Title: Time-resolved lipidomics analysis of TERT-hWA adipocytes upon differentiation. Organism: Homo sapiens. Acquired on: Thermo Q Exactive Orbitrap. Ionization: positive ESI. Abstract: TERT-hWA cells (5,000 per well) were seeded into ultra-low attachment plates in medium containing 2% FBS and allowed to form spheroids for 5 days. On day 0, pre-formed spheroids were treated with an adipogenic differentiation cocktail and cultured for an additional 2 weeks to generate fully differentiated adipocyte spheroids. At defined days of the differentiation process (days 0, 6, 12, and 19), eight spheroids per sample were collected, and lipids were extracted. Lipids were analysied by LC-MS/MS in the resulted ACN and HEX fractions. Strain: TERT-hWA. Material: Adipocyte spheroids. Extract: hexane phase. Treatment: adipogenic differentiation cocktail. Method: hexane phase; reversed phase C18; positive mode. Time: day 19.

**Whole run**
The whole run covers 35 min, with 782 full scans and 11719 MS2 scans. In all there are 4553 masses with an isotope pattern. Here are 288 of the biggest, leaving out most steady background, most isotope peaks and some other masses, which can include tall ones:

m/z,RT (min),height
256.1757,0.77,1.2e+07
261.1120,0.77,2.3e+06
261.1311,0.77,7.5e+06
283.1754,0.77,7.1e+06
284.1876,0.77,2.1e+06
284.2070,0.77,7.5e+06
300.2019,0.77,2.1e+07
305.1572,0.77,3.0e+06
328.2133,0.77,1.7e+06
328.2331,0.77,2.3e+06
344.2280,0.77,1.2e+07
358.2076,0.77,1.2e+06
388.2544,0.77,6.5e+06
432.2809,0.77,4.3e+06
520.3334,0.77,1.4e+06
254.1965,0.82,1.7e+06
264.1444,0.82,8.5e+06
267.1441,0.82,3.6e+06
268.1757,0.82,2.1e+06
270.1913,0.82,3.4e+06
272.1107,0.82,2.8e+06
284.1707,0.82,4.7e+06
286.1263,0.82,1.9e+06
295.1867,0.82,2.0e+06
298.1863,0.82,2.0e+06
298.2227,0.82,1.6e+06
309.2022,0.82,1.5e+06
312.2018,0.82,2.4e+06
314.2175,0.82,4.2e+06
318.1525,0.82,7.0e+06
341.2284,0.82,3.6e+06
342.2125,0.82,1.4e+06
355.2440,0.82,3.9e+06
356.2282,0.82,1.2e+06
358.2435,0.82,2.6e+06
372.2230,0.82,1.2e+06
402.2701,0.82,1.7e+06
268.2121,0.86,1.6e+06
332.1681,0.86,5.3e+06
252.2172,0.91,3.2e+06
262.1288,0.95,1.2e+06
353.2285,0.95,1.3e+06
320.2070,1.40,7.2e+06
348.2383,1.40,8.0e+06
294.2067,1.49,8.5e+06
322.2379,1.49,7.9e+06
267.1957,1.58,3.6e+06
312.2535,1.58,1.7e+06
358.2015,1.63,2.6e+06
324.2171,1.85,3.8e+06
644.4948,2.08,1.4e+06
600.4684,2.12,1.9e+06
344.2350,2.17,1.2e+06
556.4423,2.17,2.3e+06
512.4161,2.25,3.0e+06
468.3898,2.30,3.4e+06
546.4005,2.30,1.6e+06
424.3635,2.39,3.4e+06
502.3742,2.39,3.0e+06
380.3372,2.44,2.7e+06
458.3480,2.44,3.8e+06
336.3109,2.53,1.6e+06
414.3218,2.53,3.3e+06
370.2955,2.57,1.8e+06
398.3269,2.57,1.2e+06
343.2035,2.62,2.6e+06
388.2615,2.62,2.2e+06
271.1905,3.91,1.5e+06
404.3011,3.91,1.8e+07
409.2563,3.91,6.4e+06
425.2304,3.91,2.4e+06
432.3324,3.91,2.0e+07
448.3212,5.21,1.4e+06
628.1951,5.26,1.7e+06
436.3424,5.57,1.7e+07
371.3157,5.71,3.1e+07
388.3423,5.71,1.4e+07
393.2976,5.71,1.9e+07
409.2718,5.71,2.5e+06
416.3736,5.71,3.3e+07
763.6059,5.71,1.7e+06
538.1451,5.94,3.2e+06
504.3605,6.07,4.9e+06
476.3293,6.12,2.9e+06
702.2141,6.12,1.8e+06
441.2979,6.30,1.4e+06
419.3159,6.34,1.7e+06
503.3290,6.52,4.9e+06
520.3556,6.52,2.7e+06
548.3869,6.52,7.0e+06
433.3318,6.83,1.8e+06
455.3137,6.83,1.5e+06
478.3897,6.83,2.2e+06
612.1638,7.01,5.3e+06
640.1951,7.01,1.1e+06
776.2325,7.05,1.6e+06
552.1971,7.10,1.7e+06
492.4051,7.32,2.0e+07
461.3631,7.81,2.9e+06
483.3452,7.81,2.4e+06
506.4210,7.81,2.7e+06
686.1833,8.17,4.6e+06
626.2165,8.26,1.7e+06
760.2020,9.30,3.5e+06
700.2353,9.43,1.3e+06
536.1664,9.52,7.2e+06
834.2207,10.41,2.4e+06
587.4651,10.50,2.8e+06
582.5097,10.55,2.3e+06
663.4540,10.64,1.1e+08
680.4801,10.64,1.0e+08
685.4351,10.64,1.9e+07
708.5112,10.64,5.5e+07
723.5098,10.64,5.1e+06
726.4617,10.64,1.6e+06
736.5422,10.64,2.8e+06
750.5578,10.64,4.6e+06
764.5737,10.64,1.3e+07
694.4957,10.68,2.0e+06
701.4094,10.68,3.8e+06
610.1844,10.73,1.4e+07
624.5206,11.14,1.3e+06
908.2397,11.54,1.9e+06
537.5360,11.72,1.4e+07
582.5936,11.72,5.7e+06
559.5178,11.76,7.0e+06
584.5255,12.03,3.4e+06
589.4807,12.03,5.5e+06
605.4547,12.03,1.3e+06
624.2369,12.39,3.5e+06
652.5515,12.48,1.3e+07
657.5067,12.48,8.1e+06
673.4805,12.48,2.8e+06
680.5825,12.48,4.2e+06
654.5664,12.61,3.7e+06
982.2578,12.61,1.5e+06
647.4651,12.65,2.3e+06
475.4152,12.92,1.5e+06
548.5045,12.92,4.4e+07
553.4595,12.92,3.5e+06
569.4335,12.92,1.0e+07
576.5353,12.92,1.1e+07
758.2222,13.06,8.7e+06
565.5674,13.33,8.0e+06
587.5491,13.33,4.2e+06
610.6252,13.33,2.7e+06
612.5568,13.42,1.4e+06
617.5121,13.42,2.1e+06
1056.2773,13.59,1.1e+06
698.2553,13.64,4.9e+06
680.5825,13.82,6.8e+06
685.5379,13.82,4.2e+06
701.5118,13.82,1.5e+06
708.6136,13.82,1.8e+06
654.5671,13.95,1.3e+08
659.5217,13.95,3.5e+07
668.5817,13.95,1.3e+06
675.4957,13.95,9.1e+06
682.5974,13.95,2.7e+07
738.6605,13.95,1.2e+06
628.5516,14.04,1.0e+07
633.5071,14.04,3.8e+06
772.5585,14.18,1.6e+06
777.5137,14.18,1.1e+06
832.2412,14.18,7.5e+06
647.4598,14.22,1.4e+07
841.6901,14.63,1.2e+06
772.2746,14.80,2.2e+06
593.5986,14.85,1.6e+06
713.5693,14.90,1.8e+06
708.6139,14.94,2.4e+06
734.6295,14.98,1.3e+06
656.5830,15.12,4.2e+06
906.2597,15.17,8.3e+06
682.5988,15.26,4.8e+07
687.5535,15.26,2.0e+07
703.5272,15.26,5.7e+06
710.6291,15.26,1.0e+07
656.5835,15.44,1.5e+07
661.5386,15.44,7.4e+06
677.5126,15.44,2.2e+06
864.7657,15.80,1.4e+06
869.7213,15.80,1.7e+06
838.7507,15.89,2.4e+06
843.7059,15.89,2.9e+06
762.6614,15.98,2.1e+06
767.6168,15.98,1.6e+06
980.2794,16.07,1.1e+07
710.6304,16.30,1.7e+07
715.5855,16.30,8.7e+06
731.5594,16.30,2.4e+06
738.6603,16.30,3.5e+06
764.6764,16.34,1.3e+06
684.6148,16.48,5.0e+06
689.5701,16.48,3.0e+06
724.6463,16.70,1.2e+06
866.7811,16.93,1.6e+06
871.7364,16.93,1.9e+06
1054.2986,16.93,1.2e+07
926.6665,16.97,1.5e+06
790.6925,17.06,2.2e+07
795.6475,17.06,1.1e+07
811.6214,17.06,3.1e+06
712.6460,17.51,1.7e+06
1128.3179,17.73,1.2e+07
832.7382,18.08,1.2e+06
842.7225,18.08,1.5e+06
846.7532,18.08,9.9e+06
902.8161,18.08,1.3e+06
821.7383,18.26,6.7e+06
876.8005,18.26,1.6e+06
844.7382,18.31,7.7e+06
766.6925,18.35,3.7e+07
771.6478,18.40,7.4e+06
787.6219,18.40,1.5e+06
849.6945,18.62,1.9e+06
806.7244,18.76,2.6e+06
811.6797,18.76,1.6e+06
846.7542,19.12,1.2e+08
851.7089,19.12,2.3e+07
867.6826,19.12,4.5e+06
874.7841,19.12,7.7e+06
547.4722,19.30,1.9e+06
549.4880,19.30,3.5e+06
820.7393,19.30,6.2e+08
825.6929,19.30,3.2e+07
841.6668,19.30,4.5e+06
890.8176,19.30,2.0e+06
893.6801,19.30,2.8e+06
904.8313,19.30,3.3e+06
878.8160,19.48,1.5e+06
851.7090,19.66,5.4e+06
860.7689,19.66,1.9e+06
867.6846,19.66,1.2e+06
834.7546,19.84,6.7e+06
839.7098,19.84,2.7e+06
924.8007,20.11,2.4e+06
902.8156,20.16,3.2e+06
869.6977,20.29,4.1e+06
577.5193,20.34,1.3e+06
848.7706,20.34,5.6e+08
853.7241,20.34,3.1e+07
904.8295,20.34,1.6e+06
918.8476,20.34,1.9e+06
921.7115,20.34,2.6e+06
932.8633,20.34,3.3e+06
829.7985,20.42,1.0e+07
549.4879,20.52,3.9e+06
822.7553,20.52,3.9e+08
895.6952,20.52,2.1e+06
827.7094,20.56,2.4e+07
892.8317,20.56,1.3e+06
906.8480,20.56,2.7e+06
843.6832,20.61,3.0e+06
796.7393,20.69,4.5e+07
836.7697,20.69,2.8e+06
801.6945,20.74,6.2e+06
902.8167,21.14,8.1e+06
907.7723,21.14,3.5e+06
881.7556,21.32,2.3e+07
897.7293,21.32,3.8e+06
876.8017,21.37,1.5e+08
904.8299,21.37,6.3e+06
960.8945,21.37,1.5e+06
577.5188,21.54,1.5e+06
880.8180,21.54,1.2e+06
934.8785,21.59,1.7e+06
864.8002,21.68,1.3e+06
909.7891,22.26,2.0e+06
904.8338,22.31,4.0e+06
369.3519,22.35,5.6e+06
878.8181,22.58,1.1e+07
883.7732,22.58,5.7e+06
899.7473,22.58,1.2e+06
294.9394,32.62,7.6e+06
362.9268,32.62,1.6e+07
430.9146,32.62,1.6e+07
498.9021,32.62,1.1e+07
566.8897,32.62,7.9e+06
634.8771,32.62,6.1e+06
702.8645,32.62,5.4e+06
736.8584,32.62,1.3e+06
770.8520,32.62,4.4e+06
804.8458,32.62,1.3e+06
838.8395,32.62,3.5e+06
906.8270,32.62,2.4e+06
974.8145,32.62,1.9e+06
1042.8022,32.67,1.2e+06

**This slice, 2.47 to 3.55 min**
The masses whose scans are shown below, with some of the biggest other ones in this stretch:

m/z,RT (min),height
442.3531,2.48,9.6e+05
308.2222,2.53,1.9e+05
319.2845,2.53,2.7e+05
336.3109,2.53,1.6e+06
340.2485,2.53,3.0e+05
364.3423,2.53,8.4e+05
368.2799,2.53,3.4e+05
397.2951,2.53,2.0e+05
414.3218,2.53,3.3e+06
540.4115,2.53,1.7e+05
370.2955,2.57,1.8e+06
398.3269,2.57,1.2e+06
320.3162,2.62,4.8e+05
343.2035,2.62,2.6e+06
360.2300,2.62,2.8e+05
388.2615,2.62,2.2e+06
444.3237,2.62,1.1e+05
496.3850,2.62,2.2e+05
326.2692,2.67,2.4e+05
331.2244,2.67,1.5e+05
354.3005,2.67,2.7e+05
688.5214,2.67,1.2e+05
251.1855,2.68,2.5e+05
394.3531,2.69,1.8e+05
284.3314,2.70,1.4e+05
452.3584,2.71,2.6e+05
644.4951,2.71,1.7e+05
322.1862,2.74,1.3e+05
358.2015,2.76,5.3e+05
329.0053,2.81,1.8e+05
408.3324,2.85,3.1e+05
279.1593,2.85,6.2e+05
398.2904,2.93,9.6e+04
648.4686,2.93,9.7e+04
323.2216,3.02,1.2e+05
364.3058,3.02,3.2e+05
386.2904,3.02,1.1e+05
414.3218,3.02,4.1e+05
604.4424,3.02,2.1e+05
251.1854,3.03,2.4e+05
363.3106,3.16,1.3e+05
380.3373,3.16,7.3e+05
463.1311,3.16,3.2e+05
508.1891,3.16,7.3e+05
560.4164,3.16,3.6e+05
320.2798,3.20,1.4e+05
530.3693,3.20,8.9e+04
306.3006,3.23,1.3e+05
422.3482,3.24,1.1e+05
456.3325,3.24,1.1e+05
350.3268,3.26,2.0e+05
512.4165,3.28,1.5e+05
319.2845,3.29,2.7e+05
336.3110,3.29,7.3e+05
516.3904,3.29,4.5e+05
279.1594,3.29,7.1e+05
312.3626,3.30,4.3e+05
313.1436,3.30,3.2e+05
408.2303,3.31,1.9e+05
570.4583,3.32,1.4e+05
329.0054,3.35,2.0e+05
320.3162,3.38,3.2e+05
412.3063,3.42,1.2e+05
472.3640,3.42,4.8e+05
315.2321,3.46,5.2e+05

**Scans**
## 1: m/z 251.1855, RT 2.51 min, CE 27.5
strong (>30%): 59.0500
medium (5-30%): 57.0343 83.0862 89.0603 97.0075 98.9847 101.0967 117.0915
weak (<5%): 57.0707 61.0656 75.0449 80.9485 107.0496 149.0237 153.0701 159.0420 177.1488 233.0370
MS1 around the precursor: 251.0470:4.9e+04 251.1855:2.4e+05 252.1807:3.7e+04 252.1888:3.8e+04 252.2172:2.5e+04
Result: Ion C12H27O5+, likely [M+H]+ of C12H26O5; structure open. Likely class: Organooxygen compounds.
Ranked candidates for C12H26O5 [M+H]+: 31% Tetrapropylene glycol, CC(O)COC(C)COC(C)COC(C)CO; 6% 1-[2-[2-(2-hydroxypropoxy)propoxy]propoxy]propan-2-ol, CC(O)COCC(C)OCC(C)OCC(C)O; 5% 3-[3-[3-(3-hydroxypropoxy)propoxy]propoxy]propan-1-ol, OCCCOCCCOCCCOCCCO; 3% CC(O)COC(C)COCC(C)OCC(C)O; 55% other
Peak assignments: m/z 57.0343 C3H5O+; m/z 57.0707 C4H9+; m/z 59.0500 C3H7O+; m/z 75.0449 C3H7O2+; m/z 83.0862 C6H11+; m/z 89.0603 C4H9O2+; m/z 101.0967 C6H13O+; m/z 117.0915 C6H13O2+

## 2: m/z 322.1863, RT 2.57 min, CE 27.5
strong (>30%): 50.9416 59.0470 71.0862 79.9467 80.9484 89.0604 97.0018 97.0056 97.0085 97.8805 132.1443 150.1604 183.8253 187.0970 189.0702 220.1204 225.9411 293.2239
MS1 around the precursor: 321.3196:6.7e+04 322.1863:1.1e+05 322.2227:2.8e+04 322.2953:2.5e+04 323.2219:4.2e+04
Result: Ion formula probably C14H28NO7+. This spectrum alone may not be enough to confirm it. Much of the strong signal is not assigned to this ion.

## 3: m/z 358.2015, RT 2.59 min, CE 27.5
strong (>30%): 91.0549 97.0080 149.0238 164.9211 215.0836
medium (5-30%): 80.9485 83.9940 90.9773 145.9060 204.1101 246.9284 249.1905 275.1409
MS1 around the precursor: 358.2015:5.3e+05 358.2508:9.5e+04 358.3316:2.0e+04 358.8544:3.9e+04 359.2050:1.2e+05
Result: Ion formula probably C21H28NO4+. A better scan would help confirm this. Much of the strong signal is not assigned to this ion.

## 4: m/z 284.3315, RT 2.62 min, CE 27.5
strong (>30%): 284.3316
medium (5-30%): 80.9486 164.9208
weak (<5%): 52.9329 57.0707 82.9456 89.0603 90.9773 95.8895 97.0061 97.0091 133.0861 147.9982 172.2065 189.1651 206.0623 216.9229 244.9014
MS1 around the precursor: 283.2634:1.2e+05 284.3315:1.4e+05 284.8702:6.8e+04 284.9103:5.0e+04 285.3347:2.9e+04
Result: Small ions: 172.2065 C11H26N+, 57.0707 C4H9+. Formula: undetermined. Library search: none. The spectrum may be mixed.

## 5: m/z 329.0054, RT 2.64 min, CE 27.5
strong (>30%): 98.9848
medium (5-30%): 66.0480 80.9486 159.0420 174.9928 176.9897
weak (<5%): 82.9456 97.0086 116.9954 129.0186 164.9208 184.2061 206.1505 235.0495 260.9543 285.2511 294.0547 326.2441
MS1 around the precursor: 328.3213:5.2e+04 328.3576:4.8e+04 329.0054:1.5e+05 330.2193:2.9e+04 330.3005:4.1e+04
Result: Ion formula probably C9H19Cl3O4P+. The selected precursor is its M+2 isotope peak.

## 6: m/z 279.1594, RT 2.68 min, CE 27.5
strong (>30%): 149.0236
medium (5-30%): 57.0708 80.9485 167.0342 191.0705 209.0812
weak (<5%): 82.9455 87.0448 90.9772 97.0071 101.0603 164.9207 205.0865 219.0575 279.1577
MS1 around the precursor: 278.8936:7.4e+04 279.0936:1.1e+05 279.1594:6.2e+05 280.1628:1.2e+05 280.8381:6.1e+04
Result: Ion C16H23O4+, likely [M+H]+ of C16H22O4; structure open. Likely class: Benzene and substituted derivatives.
Ranked candidates for C16H22O4 [M+H]+: 6% 2-O-pentan-2-yl 1-O-propyl benzene-1,2-dicarboxylate, CCCOC(=O)c1ccccc1C(=O)OC(C)CCC; 4% Dibutyl phthalate, CCCCOC(=O)c1ccccc1C(=O)OCCCC; 3% Diisobutyl phthalate, CC(C)COC(=O)c1ccccc1C(=O)OCC(C)C; 87% other
Peak assignments: m/z 57.0708 C4H9+; m/z 101.0603 C5H9O2+; m/z 149.0236 C8H5O3+; m/z 167.0342 C8H7O4+; m/z 191.0705 C11H11O3+ (loss of C5H12O); m/z 209.0812 C11H13O4+ (loss of C5H10); m/z 279.1577 precursor

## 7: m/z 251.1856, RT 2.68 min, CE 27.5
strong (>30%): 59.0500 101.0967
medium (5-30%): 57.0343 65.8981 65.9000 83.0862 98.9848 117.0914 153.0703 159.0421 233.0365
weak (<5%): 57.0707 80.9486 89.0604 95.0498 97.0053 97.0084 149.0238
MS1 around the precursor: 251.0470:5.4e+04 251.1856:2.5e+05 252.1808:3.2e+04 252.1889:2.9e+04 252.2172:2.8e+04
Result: Ion C12H27O5+, likely [M+H]+ of C12H26O5; structure open. Likely class: Organooxygen compounds.
Ranked candidates for C12H26O5 [M+H]+: 31% Tetrapropylene glycol, CC(O)COC(C)COC(C)COC(C)CO; 6% 1-[2-[2-(2-hydroxypropoxy)propoxy]propoxy]propan-2-ol, CC(O)COCC(C)OCC(C)OCC(C)O; 5% 3-[3-[3-(3-hydroxypropoxy)propoxy]propoxy]propan-1-ol, OCCCOCCCOCCCOCCCO; 3% CC(O)COC(C)COCC(C)OCC(C)O; 55% other
Peak assignments: m/z 57.0343 C3H5O+; m/z 57.0707 C4H9+; m/z 59.0500 C3H7O+; m/z 83.0862 C6H11+; m/z 101.0967 C6H13O+; m/z 117.0914 C6H13O2+

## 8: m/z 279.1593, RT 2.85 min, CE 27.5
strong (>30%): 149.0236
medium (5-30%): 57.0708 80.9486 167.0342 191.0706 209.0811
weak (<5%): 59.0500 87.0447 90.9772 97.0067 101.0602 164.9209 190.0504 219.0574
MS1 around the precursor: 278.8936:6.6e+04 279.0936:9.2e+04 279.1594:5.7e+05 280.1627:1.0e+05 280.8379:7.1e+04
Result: Ion C16H23O4+, likely [M+H]+ of C16H22O4; structure open. Likely class: Benzene and substituted derivatives.
Ranked candidates for C16H22O4 [M+H]+: 6% 2-O-pentan-2-yl 1-O-propyl benzene-1,2-dicarboxylate, CCCOC(=O)c1ccccc1C(=O)OC(C)CCC; 4% Dibutyl phthalate, CCCCOC(=O)c1ccccc1C(=O)OCCCC; 3% Diisobutyl phthalate, CC(C)COC(=O)c1ccccc1C(=O)OCC(C)C; 87% other
Peak assignments: m/z 57.0708 C4H9+; m/z 149.0236 C8H5O3+; m/z 167.0342 C8H7O4+; m/z 191.0706 C11H11O3+ (loss of C5H12O); m/z 209.0811 C11H13O4+ (loss of C5H10)

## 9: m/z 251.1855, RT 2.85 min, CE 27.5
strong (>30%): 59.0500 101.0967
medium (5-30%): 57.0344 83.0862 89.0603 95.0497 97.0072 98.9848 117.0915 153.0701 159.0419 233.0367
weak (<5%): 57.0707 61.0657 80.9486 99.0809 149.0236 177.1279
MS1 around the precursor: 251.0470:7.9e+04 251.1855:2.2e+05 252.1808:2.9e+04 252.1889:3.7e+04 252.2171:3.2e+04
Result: Ion C12H27O5+, likely [M+H]+ of C12H26O5; structure open. Likely class: Organooxygen compounds.
Ranked candidates for C12H26O5 [M+H]+: 31% Tetrapropylene glycol, CC(O)COC(C)COC(C)COC(C)CO; 6% 1-[2-[2-(2-hydroxypropoxy)propoxy]propoxy]propan-2-ol, CC(O)COCC(C)OCC(C)OCC(C)O; 5% 3-[3-[3-(3-hydroxypropoxy)propoxy]propoxy]propan-1-ol, OCCCOCCCOCCCOCCCO; 3% CC(O)COC(C)COCC(C)OCC(C)O; 55% other
Peak assignments: m/z 57.0344 C3H5O+; m/z 59.0500 C3H7O+; m/z 83.0862 C6H11+; m/z 89.0603 C4H9O2+; m/z 95.0497 C6H7O+; m/z 101.0967 C6H13O+; m/z 117.0915 C6H13O2+

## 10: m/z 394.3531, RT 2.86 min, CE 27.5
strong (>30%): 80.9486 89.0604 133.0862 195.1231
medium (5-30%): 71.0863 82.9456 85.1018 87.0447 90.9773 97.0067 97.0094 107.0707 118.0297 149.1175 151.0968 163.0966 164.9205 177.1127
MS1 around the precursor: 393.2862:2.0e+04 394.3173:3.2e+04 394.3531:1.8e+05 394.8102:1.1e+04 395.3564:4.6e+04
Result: Ion C21H48NO5+, likely [M+NH4]+ of C21H44O5; structure open. Likely class: Organooxygen compounds.
Ranked candidates for C21H44O5 [M+NH4]+: 23% 2-[2-[2-(2-tridecoxyethoxy)ethoxy]ethoxy]ethanol, CCCCCCCCCCCCCOCCOCCOCCOCCO; 4% CCCCCCCCCCCC(C)OCCOCCOCCOCCO (in silico); 73% other
Peak assignments: m/z 71.0863 C5H11+; m/z 85.1018 C6H13+; m/z 87.0447 C4H7O2+; m/z 107.0707 C4H11O3+; m/z 149.1175 C7H17O3+; m/z 151.0968 C6H15O4+; m/z 163.0966 C7H15O4+; m/z 195.1231 C8H19O5+

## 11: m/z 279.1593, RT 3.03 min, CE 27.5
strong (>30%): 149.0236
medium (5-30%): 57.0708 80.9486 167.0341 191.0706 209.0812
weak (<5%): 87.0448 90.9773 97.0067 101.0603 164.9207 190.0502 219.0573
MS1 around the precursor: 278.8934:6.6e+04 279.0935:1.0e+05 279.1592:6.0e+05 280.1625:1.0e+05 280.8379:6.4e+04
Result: Ion C16H23O4+, likely [M+H]+ of C16H22O4; structure open.
Ranked candidates for C16H22O4 [M+H]+: 6% 2-O-pentan-2-yl 1-O-propyl benzene-1,2-dicarboxylate, CCCOC(=O)c1ccccc1C(=O)OC(C)CCC; 4% Dibutyl phthalate, CCCCOC(=O)c1ccccc1C(=O)OCCCC; 3% Diisobutyl phthalate, CC(C)COC(=O)c1ccccc1C(=O)OCC(C)C; 87% other
Peak assignments: m/z 57.0708 C4H9+; m/z 149.0236 C8H5O3+; m/z 167.0341 C8H7O4+; m/z 191.0706 C11H11O3+ (loss of C5H12O); m/z 209.0812 C11H13O4+ (loss of C5H10)

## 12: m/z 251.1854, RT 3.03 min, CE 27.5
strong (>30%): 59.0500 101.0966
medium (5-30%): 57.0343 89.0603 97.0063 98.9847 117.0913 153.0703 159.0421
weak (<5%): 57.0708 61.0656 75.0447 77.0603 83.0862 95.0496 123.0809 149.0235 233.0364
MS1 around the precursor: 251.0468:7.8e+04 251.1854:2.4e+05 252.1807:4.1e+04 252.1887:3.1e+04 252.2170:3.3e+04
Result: Ion C12H27O5+, likely [M+H]+ of C12H26O5; structure open. Likely class: Organooxygen compounds.
Ranked candidates for C12H26O5 [M+H]+: 31% Tetrapropylene glycol, CC(O)COC(C)COC(C)COC(C)CO; 6% 1-[2-[2-(2-hydroxypropoxy)propoxy]propoxy]propan-2-ol, CC(O)COCC(C)OCC(C)OCC(C)O; 5% 3-[3-[3-(3-hydroxypropoxy)propoxy]propoxy]propan-1-ol, OCCCOCCCOCCCOCCCO; 3% CC(O)COC(C)COCC(C)OCC(C)O; 55% other
Peak assignments: m/z 57.0343 C3H5O+; m/z 59.0500 C3H7O+; m/z 83.0862 C6H11+; m/z 89.0603 C4H9O2+; m/z 101.0966 C6H13O+; m/z 117.0913 C6H13O2+

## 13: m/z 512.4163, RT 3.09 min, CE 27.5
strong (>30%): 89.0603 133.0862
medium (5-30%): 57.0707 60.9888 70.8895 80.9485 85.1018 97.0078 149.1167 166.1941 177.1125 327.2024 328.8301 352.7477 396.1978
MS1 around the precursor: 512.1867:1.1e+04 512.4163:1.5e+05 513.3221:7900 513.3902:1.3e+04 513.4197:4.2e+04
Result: Ion C26H58NO8+, likely [M+NH4]+ of C26H54O8; structure open. Likely class: Organooxygen compounds.
Ranked candidates for C26H54O8 [M+NH4]+: 32% Dodecylheptaglycol, CCCCCCCCCCCCOCCOCCOCCOCCOCCOCCOCCO; 4% CCCCCCCCCCC(C)OCCOCCOCCOCCOCCOCCOCCO (in silico); 64% other
Peak assignments: m/z 57.0707 C4H9+; m/z 85.1018 C6H13+; m/z 89.0603 C4H9O2+; m/z 133.0862 C6H13O3+; m/z 177.1125 C8H17O4+; m/z 327.2024 C14H31O8+

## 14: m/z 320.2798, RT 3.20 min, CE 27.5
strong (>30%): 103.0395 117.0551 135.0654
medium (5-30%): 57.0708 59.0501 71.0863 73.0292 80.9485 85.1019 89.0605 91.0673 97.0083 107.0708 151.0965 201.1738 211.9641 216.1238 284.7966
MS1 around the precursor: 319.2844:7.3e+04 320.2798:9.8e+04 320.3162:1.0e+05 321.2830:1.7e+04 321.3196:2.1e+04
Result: Ion C17H38NO4+, likely [M+NH4]+ of C17H34O4; structure open.
Ranked candidates for C17H34O4 [M+NH4]+: 15% dodecyl 2-(2-methoxyethoxy)acetate, CCCCCCCCCCCCOC(=O)COCCOC; 85% other
Peak assignments: m/z 57.0708 C4H9+; m/z 59.0501 C3H7O+; m/z 71.0863 C5H11+; m/z 73.0292 C3H5O2+; m/z 85.1019 C6H13+; m/z 103.0395 C4H7O3+; m/z 107.0708 C4H11O3+; m/z 117.0551 C5H9O3+; m/z 135.0654 C5H11O4+; m/z 151.0965 C6H15O4+

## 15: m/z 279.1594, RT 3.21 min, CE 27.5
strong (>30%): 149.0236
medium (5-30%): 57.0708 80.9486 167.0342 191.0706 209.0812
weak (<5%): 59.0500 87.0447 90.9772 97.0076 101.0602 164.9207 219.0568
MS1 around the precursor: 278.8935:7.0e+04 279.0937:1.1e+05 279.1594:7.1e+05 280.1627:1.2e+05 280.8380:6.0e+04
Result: Ion C16H23O4+, likely [M+H]+ of C16H22O4; structure open. Likely class: Benzene and substituted derivatives.
Ranked candidates for C16H22O4 [M+H]+: 6% 2-O-pentan-2-yl 1-O-propyl benzene-1,2-dicarboxylate, CCCOC(=O)c1ccccc1C(=O)OC(C)CCC; 4% Dibutyl phthalate, CCCCOC(=O)c1ccccc1C(=O)OCCCC; 3% Diisobutyl phthalate, CC(C)COC(=O)c1ccccc1C(=O)OCC(C)C; 87% other
Peak assignments: m/z 57.0708 C4H9+; m/z 149.0236 C8H5O3+; m/z 167.0342 C8H7O4+; m/z 191.0706 C11H11O3+ (loss of C5H12O); m/z 209.0812 C11H13O4+ (loss of C5H10)

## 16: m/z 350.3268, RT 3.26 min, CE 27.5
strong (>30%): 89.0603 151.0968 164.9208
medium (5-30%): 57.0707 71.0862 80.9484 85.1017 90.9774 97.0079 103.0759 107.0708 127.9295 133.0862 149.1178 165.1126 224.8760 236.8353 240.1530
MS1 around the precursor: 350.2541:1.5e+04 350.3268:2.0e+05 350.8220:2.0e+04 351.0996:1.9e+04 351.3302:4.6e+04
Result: Ion C19H44NO4+, likely [M+NH4]+ of C19H40O4; structure open. Likely class: Organooxygen compounds.
Ranked candidates for C19H40O4 [M+NH4]+: 49% 2-[2-(2-tridecoxyethoxy)ethoxy]ethanol, CCCCCCCCCCCCCOCCOCCOCCO; 5% 2-[2-(2-tridecan-2-yloxyethoxy)ethoxy]ethanol, CCCCCCCCCCCC(C)OCCOCCOCCO; 46% other
Peak assignments: m/z 57.0707 C4H9+; m/z 71.0862 C5H11+; m/z 85.1017 C6H13+; m/z 103.0759 C5H11O2+; m/z 107.0708 C4H11O3+; m/z 149.1178 C7H17O3+; m/z 151.0968 C6H15O4+; m/z 165.1126 C7H17O4+

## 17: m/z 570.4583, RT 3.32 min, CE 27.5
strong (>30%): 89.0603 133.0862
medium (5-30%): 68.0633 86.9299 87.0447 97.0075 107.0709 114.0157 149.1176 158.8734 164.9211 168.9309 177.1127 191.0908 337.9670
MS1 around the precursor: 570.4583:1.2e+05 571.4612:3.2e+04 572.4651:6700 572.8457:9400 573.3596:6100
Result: Ion C29H64NO9+, likely [M+NH4]+ of C29H60O9; structure open. Likely class: Organooxygen compounds.
Ranked candidates for C29H60O9 [M+NH4]+: 18% CCCCCCCCCCCCCOCCOCCOCCOCCOCCOCCOCCOCCO; 10% CCCCCCCCCCCC(C)OCCOCCOCCOCCOCCOCCOCCOCCO; 5% CCCCCCCCCCOCCOCCOCCOCCOCCOCCOCCOCCOC(C)C; 3% CC(C)CCCCCCCCCCOCCOCCOCCOCCOCCOCCOCCOCCO; 64% other
Peak assignments: m/z 87.0447 C4H7O2+; m/z 89.0603 C4H9O2+; m/z 107.0709 C4H11O3+; m/z 133.0862 C6H13O3+; m/z 149.1176 C7H17O3+; m/z 177.1127 C8H17O4+

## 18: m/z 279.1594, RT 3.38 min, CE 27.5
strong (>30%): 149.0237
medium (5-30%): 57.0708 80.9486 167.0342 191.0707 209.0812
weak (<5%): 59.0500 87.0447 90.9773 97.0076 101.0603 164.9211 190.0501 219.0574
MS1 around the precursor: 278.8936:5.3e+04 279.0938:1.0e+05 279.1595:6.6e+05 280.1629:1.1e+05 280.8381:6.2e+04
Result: Ion C16H23O4+, likely [M+H]+ of C16H22O4; structure open.
Ranked candidates for C16H22O4 [M+H]+: 6% 2-O-pentan-2-yl 1-O-propyl benzene-1,2-dicarboxylate, CCCOC(=O)c1ccccc1C(=O)OC(C)CCC; 4% Dibutyl phthalate, CCCCOC(=O)c1ccccc1C(=O)OCCCC; 3% Diisobutyl phthalate, CC(C)COC(=O)c1ccccc1C(=O)OCC(C)C; 87% other
Peak assignments: m/z 57.0708 C4H9+; m/z 149.0237 C8H5O3+; m/z 167.0342 C8H7O4+; m/z 191.0707 C11H11O3+ (loss of C5H12O); m/z 209.0812 C11H13O4+ (loss of C5H10)

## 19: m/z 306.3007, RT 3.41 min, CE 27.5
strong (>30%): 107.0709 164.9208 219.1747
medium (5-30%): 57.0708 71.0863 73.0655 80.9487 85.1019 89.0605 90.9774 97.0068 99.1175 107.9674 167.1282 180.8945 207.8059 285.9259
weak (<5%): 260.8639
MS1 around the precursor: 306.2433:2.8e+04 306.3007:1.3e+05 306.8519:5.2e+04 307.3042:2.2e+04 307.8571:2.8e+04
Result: Ion C17H40NO3+, likely [M+NH4]+ of C17H36O3; structure open. Much of the strong signal is not assigned to this ion.

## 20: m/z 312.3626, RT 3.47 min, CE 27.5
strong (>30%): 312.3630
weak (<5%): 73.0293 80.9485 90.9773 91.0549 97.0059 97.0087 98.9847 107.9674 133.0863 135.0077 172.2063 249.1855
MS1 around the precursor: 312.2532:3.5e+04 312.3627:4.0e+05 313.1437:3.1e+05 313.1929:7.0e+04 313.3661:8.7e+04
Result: Small ions: 172.2063 C11H26N+, 91.0549 C7H7+, 73.0293 C3H5O2+. Formula: undetermined. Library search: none.

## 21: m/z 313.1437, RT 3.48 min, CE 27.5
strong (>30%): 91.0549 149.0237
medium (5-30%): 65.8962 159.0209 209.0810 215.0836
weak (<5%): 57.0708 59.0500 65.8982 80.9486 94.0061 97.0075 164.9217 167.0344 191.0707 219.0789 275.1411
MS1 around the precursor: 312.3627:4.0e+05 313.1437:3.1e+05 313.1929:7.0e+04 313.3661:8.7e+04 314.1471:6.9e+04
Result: [M+H]+ of C19H20O4; probably Benzyl butyl phthalate, CCCCOC(=O)c1ccccc1C(=O)OCc1ccccc1 or a near isomer.
Peak assignments: m/z 57.0708 C4H9+; m/z 91.0549 C7H7+; m/z 149.0237 C8H5O3+; m/z 191.0707 C11H11O3+; m/z 209.0810 C11H13O4+

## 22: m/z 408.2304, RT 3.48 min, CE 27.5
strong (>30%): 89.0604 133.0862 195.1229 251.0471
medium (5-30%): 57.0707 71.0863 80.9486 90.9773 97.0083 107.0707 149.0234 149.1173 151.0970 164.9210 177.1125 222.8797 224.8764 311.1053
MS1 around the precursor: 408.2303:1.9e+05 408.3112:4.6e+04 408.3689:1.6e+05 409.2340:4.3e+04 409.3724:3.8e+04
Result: Small ions: 151.0970 C6H15O4+, 149.1173 C7H17O3+, 133.0862 C6H13O3+, 107.0707 C4H11O3+, 89.0604 C4H9O2+, 71.0863 C5H11+. Formula: undetermined. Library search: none. The spectrum may be mixed.

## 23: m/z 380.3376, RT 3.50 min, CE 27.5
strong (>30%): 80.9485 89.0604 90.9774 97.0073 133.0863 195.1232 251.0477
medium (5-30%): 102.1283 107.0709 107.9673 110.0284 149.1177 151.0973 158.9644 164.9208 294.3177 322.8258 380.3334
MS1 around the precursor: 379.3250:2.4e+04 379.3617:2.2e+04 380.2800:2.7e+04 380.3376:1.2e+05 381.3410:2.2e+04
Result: [M+NH4]+ of C20H42O5; a weak lead is 3,6,9,12-Tetraoxatetracosan-1-ol, CCCCCCCCCCCCOCCOCCOCCOCCO or something close to it. Likely class: Organooxygen compounds.
Peak assignments: m/z 107.0709 C4H11O3+; m/z 149.1177 C7H17O3+; m/z 151.0973 C6H15O4+; m/z 195.1232 C8H19O5+

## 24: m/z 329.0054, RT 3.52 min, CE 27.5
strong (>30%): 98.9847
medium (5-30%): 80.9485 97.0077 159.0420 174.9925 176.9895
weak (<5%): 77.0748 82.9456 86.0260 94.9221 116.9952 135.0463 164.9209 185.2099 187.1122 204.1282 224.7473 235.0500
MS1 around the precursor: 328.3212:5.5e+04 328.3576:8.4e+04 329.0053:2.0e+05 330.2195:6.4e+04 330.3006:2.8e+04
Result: Ion formula probably C9H19Cl3O4P+. The selected precursor is its M+2 isotope peak.

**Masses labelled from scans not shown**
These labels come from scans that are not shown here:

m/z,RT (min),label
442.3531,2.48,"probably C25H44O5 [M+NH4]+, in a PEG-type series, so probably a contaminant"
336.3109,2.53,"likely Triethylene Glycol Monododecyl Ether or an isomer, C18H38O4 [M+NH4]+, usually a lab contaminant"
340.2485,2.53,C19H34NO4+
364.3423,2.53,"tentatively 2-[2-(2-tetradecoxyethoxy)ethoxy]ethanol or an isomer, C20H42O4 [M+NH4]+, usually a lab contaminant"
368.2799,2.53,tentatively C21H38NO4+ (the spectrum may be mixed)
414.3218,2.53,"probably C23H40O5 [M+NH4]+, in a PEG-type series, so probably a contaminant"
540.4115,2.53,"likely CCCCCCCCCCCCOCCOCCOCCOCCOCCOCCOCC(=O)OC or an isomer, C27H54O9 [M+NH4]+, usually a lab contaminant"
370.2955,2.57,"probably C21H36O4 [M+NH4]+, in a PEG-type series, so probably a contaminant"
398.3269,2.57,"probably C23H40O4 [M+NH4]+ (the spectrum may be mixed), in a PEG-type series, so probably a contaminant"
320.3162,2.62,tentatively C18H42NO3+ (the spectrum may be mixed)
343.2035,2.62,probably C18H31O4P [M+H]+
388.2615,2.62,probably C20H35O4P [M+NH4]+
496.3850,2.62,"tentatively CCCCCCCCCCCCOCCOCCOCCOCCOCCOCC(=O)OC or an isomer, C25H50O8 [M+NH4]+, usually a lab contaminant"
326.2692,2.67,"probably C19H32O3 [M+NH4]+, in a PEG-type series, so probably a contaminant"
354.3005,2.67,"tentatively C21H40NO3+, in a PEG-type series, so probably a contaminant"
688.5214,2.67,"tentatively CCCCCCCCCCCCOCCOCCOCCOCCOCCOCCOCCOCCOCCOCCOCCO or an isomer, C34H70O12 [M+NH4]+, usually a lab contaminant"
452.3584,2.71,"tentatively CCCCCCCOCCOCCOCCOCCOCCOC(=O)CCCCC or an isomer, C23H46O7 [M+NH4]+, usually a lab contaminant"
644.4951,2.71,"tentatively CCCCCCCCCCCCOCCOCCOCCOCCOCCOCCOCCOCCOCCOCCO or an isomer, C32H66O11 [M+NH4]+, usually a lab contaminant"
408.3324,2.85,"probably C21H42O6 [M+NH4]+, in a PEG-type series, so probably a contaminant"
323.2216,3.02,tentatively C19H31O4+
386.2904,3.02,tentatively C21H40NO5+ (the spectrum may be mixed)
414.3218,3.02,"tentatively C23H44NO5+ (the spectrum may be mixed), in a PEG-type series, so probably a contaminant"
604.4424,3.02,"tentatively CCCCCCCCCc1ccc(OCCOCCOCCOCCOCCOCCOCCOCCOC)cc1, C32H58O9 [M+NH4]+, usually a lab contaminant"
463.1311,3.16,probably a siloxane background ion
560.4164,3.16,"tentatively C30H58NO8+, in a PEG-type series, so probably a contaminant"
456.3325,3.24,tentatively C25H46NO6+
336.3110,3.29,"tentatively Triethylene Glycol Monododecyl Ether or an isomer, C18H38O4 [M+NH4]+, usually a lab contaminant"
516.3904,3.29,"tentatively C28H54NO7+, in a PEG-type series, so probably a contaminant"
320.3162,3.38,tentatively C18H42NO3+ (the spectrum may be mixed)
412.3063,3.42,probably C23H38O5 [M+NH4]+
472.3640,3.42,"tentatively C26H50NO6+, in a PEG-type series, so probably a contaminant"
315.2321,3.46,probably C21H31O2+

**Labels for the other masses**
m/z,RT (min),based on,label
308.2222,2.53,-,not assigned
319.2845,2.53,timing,"probably [M+H]+ of the molecule that gives 336.3109 (likely Triethylene Glycol Monododecyl Ether or an isomer), usually a lab contaminant"
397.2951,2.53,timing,"probably [M+H]+ of the molecule that gives 414.3218 (C23H40O5), in a PEG-type series, so probably a contaminant"
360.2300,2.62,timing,probably [M+NH4]+ of the molecule that gives 343.2035 (C18H31O4P)
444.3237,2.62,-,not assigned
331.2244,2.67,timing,"probably [M+Na]+ of the molecule that gives 326.2692 (C19H32O3), in a PEG-type series, so probably a contaminant"
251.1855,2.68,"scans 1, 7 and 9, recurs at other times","probably C12H26O5 [M+H]+ (perhaps background, or a peak's tail)"
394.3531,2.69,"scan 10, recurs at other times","probably C21H44O5 [M+NH4]+ (perhaps background, or a peak's tail)"
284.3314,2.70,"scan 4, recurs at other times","not assigned (perhaps background, or a peak's tail)"
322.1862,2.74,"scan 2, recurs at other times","tentatively C14H28NO7+ (the spectrum may be mixed) (perhaps background, or a peak's tail)"
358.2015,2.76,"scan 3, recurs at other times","tentatively C21H28NO4+ (the spectrum may be mixed) (perhaps background, or a peak's tail)"
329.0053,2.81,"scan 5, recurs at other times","perhaps an isotope peak of C9H19Cl3O4P+ (perhaps background, or a peak's tail)"
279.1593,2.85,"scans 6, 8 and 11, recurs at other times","probably C16H22O4 [M+H]+ (perhaps background, or a peak's tail)"
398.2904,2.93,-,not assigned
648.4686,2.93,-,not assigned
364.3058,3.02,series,"probably a PEG-type polymer or detergent, one of a series 44.026 Da apart in neutral mass"
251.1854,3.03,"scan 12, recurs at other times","probably C12H26O5 [M+H]+ (perhaps background, or a peak's tail)"
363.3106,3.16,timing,"probably [M+H]+ of the molecule that gives 380.3373 (tentatively 3,6,9,12-Tetraoxatetracosan-1-ol or an isomer), usually a lab contaminant"
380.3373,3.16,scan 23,"tentatively 3,6,9,12-Tetraoxatetracosan-1-ol or an isomer, C20H42O5 [M+NH4]+, usually a lab contaminant"
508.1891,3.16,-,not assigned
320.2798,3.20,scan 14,"probably C17H34O4 [M+NH4]+, in a PEG-type series, so probably a contaminant"
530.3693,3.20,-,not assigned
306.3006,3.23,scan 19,probably C17H36O3 [M+NH4]+ (the spectrum may be mixed)
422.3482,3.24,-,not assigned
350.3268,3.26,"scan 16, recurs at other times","probably C19H40O4 [M+NH4]+ (perhaps background, or a peak's tail)"
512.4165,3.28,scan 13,probably C26H54O8 [M+NH4]+
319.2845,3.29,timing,"probably [M+H]+ of the molecule that gives 336.3110 (tentatively Triethylene Glycol Monododecyl Ether or an isomer), usually a lab contaminant"
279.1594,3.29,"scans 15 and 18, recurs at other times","probably C16H22O4 [M+H]+ (perhaps background, or a peak's tail)"
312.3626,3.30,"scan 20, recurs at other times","not assigned (perhaps background, or a peak's tail)"
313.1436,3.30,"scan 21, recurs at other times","likely Benzyl butyl phthalate or an isomer, C19H20O4 [M+H]+, usually a lab contaminant (perhaps background, or a peak's tail)"
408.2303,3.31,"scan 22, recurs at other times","not assigned (perhaps background, or a peak's tail)"
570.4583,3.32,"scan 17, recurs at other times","probably C29H60O9 [M+NH4]+ (perhaps background, or a peak's tail)"
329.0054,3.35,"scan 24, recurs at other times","perhaps an isotope peak of C9H19Cl3O4P+ (perhaps background, or a peak's tail)"

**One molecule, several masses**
- At 2.53 min, 2 masses probably come from one molecule, likely Triethylene Glycol Monododecyl Ether or an isomer (C18H38O4), usually a lab contaminant: 336.3109 [M+NH4]+ and 319.2845 [M+H]+.
- At 2.53 min, 2 masses probably come from one molecule, C23H40O5, in a PEG-type series, so probably a contaminant: 414.3218 [M+NH4]+ and 397.2951 [M+H]+.
- At 2.62 min, 2 masses probably come from one molecule, C18H31O4P: 343.2035 [M+H]+ and 360.2300 [M+NH4]+.
- At 2.67 min, 2 masses probably come from one molecule, C19H32O3, in a PEG-type series, so probably a contaminant: 326.2692 [M+NH4]+ and 331.2244 [M+Na]+.
- At 3.16 min, 2 masses probably come from one molecule, tentatively 3,6,9,12-Tetraoxatetracosan-1-ol or an isomer (C20H42O5), usually a lab contaminant: 380.3373 [M+NH4]+ and 363.3106 [M+H]+.
- At 3.29 min, 2 masses probably come from one molecule, tentatively Triethylene Glycol Monododecyl Ether or an isomer (C18H38O4), usually a lab contaminant: 336.3110 [M+NH4]+ and 319.2845 [M+H]+.